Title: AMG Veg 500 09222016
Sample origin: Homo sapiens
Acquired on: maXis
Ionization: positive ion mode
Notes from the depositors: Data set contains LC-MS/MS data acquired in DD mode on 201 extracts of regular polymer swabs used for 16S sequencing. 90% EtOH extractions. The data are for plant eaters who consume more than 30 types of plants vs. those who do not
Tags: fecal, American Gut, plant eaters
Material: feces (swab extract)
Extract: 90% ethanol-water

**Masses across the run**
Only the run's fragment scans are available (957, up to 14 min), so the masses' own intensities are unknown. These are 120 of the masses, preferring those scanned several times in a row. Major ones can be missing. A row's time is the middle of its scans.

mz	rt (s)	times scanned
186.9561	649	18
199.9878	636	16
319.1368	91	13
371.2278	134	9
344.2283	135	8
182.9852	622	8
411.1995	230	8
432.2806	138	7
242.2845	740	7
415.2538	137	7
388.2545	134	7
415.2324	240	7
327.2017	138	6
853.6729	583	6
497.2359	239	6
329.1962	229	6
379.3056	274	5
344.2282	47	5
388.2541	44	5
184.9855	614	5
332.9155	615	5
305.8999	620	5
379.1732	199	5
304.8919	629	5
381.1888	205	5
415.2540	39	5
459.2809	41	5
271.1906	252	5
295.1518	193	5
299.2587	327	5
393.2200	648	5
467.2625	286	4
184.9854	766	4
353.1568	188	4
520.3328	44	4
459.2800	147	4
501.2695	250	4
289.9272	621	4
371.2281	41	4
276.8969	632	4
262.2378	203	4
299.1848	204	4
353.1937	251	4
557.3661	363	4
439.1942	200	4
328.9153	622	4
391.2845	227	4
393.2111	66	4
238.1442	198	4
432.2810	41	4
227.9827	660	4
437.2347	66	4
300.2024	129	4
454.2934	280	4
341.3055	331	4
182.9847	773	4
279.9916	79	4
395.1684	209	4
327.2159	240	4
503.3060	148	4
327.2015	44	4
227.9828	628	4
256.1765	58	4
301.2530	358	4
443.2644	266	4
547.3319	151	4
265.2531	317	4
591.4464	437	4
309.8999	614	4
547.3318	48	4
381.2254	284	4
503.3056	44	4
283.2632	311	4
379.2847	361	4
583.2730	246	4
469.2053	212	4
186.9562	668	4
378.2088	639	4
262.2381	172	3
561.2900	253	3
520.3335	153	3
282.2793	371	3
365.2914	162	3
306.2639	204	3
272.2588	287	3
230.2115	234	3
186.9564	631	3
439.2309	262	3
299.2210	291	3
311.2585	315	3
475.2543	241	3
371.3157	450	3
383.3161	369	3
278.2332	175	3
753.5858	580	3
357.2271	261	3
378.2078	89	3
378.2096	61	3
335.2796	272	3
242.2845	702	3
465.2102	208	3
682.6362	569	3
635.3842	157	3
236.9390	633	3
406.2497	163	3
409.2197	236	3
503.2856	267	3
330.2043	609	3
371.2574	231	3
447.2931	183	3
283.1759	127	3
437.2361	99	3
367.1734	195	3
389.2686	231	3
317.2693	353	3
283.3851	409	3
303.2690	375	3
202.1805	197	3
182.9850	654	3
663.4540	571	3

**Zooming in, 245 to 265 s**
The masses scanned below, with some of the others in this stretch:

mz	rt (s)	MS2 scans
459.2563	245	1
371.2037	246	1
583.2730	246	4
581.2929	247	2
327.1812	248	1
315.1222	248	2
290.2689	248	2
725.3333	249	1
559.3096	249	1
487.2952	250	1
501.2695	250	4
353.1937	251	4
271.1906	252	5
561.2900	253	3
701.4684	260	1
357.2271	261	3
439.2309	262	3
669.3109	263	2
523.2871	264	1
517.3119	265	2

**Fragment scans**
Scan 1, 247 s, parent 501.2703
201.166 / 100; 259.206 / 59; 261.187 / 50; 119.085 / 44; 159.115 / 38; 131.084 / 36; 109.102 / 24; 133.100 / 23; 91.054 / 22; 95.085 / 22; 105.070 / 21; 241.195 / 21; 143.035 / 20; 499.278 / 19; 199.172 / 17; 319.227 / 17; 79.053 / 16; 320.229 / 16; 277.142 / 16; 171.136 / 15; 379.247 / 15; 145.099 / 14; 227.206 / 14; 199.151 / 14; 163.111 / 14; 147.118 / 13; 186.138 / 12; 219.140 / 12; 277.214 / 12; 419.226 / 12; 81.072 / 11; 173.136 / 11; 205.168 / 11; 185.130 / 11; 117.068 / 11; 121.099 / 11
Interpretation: Ion formula probably C25H41O10+.

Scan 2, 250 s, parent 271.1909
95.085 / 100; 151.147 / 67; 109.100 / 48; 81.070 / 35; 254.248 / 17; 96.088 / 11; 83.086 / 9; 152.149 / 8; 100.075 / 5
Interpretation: Ion C15H27O4+, likely [M+H]+ of C15H26O4; structure open. Confidence 0.86.
Peak assignments: 81.070 C6H9+ loss of C9H18O4; 95.085 C7H11+ loss of C8H16O4; 109.100 C8H13+ loss of C7H14O4; 151.147 C11H19+ loss of C4H8O4

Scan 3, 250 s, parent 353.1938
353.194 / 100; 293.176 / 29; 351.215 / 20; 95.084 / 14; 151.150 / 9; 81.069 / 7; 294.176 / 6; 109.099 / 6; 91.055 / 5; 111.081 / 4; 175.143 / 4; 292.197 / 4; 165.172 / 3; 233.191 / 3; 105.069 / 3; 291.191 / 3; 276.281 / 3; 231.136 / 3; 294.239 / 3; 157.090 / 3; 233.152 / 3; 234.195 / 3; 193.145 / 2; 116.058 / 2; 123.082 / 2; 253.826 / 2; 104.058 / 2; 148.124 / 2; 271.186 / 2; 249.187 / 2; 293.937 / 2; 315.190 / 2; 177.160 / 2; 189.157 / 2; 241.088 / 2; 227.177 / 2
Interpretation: Ion formula probably C17H30NaO6+. This scan alone may not settle the call.

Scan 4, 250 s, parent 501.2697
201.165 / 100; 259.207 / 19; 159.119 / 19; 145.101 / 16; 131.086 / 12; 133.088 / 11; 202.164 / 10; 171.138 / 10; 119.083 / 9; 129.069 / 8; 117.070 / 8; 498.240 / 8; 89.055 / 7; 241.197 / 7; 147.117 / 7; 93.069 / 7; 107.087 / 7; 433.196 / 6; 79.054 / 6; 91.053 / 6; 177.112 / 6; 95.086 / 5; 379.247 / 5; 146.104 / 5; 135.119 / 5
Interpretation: Ion formula probably C25H41O10+. This scan alone may not settle the call.

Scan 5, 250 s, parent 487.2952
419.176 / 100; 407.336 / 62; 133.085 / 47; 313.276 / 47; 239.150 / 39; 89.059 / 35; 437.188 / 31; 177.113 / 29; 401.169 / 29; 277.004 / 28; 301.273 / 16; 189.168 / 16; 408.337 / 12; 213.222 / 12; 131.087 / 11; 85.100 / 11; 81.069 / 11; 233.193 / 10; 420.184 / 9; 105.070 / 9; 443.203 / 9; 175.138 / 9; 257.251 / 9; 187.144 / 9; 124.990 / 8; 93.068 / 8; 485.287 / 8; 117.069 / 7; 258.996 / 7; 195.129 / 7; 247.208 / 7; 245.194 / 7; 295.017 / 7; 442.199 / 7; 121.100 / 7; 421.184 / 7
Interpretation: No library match. Formula: undetermined. Mass differences fit SO3 to 407.336. Low-mass fragments fit 121.100 C9H13+, 117.069 C9H9+, 105.070 C8H9+, 89.059 C4H9O2+, 85.100 C6H13+, 81.069 C6H9+.

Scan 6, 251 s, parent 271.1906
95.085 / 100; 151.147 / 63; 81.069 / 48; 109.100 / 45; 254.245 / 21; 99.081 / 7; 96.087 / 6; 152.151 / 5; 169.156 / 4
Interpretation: Ion C15H27O4+, likely [M+H]+ of C15H26O4; structure open. Confidence 0.87.
Peak assignments: 81.069 C6H9+ loss of C9H18O4; 95.085 C7H11+ loss of C8H16O4; 99.081 C6H11O+ loss of C9H16O3; 109.100 C8H13+ loss of C7H14O4; 151.147 C11H19+ loss of C4H8O4

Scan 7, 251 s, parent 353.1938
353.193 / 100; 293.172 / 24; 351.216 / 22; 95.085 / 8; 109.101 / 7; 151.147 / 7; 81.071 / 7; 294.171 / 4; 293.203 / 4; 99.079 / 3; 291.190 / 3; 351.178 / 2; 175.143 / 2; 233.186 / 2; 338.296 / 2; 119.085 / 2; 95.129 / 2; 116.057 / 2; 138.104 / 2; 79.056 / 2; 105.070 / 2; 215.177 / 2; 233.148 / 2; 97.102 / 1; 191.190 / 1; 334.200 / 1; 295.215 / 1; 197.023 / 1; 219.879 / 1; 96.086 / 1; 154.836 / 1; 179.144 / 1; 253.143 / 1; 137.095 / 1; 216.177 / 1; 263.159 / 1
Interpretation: Ion formula probably C17H30NaO6+. This scan alone may not settle the call. Confidence 0.76.
Peak assignments: 95.085 C7H11+; 105.070 C8H9+; 109.101 C8H13+; 119.085 C9H11+; 137.095 C9H13O+; 151.147 C11H19+; 233.186 C14H26NaO+ loss of C3H4O5; 253.143 C14H21O4+; 263.159 C14H24NaO3+ loss of C3H6O3; 293.172 C15H26NaO4+ loss of C2H4O2; 353.193 C17H30NaO6+ precursor

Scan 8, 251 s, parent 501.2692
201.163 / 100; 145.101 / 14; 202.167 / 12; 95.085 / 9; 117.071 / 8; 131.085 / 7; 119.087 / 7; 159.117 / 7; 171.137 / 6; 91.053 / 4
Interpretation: Ion formula probably C25H41O10+. Confidence 0.88.
Peak assignments: 95.085 C7H11+; 131.085 C10H11+; 145.101 C11H13+; 159.117 C12H15+; 171.137 C10H19O2+; 201.163 C15H21+

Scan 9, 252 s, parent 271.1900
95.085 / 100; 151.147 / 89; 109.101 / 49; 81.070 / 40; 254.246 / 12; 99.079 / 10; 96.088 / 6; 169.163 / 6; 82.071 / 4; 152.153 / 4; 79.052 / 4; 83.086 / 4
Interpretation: Ion C15H27O4+, likely [M+H]+ of C15H26O4; structure open. Confidence 0.87.
Peak assignments: 81.070 C6H9+ loss of C9H18O4; 95.085 C7H11+ loss of C8H16O4; 99.079 C6H11O+ loss of C9H16O3; 109.101 C8H13+ loss of C7H14O4; 151.147 C11H19+ loss of C4H8O4

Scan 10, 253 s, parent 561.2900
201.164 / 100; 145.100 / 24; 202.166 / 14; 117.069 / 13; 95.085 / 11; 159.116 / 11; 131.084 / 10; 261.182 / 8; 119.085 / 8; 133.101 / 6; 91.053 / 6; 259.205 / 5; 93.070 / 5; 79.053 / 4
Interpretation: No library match. Formula: undetermined. Low-mass fragments fit 159.116 C12H15+, 145.100 C11H13+, 133.101 C10H13+, 119.085 C9H11+, 117.069 C9H9+, 95.085 C7H11+, 93.070 C7H9+, 91.053 C7H7+.

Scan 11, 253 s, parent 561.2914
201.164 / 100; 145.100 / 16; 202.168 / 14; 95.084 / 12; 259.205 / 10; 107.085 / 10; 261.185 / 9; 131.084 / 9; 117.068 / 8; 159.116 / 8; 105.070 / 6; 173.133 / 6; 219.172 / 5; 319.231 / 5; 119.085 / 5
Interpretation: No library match. Formula: undetermined. Low-mass fragments fit 159.116 C12H15+, 145.100 C11H13+, 107.085 C8H11+, 105.070 C8H9+.

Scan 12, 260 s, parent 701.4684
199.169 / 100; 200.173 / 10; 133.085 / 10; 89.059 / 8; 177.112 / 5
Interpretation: Tentatively CCCCCCCCCC(=O)OCCOCCOCCOCCOCCOCCOCCOCCOCCOCCOCCOCCO or a related isomer (C34H68O14, [M+H]+). Confidence 0.52. Likely class: Fatty Acyls.
Peak assignments: 89.059 C4H9O2+; 133.085 C6H13O3+; 177.112 C8H17O4+; 199.169 C12H23O2+
Possible structures for C34H68O14 [M+H]+ (probability): CCCCCCCCCC(=O)OCCOCCOCCOCCOCCOCCOCCOCCOCCOCCOCCOCCO, p=0.44; not listed, p=0.56

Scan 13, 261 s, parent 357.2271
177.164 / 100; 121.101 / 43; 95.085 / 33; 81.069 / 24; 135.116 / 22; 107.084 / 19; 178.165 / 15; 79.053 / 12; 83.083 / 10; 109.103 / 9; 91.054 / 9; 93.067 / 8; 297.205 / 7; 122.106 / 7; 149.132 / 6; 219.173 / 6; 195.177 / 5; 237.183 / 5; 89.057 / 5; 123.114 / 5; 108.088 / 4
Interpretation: Ion C19H33O6+, likely [M+H]+ of C19H32O6; structure open. Confidence 0.96.
Peak assignments: 81.069 C6H9+; 91.054 C7H7+; 95.085 C7H11+; 121.101 C9H13+; 135.116 C10H15+; 149.132 C11H17+; 177.164 C13H21+ loss of C6H12O6; 219.173 C15H23O+ loss of C4H10O5; 237.183 C15H25O2+ loss of C4H8O4; 297.205 C17H29O4+ loss of C2H4O2

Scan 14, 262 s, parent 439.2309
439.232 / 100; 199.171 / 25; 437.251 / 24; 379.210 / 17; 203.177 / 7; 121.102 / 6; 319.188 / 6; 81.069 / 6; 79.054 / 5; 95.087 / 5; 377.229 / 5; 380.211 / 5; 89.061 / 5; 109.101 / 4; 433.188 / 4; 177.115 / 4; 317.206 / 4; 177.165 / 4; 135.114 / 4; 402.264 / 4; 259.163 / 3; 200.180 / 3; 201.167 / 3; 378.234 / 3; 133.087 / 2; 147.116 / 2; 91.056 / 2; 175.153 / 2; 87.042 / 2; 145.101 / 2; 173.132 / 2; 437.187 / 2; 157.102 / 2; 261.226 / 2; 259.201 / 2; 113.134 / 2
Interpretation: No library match. Formula: undetermined. Mass differences fit C2H4O2 to 379.210. Low-mass fragments fit 173.132 C13H17+, 147.116 C11H15+, 145.101 C11H13+, 109.101 C8H13+, 81.069 C6H9+, 79.054 C6H7+.

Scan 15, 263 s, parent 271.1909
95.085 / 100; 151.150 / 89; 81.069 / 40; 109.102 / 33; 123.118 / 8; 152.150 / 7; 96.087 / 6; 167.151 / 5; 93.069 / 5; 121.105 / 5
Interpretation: Ion C15H27O4+, likely [M+H]+ of C15H26O4; structure open. This scan alone may not settle the call. Confidence 0.86.
Peak assignments: 81.069 C6H9+ loss of C9H18O4; 93.069 C7H9+ loss of C8H18O4; 95.085 C7H11+ loss of C8H16O4; 109.102 C8H13+ loss of C7H14O4
Possible structures for C15H26O4 [M+H]+ (probability): [(Z)-2-acetyloxyundec-5-enyl] acetate, CCCCCC=CCCC(COC(C)=O)OC(C)=O, p=0.07; CC(=O)OCCC1C(C)(C)CCCC1(C)OC(C)=O, p=0.03; not listed, p=0.90

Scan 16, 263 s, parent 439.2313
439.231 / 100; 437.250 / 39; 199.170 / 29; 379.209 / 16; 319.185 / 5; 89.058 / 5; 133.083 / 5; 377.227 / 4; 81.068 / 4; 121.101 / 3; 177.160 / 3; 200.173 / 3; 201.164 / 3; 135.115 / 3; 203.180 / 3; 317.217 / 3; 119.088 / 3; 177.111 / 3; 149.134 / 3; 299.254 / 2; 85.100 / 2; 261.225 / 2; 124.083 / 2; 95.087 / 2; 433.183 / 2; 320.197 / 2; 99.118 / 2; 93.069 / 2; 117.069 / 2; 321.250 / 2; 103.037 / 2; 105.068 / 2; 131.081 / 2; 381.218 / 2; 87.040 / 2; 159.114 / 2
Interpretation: Ion formula probably C21H36NaO8+. This scan alone may not settle the call.

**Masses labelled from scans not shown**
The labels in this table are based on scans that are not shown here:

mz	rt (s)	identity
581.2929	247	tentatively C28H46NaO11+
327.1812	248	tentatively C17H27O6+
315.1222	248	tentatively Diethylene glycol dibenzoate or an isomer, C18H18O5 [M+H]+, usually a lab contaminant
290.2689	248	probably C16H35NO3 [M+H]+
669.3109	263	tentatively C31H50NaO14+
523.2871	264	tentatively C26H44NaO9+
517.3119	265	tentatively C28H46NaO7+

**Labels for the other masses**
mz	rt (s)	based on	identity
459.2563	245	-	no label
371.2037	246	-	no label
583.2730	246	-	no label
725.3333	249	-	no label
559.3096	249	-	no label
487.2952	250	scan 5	no label
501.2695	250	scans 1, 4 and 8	tentatively C25H41O10+
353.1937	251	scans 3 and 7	tentatively C17H30NaO6+
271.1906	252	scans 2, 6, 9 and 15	probably C15H26O4 [M+H]+
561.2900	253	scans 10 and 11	no label
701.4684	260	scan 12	tentatively CCCCCCCCCC(=O)OCCOCCOCCOCCOCCOCCOCCOCCOCCOCCOCCOCCO or an isomer, C34H68O14 [M+H]+, usually a lab contaminant
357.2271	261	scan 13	probably C19H32O6 [M+H]+
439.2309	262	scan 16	tentatively C21H36NaO8+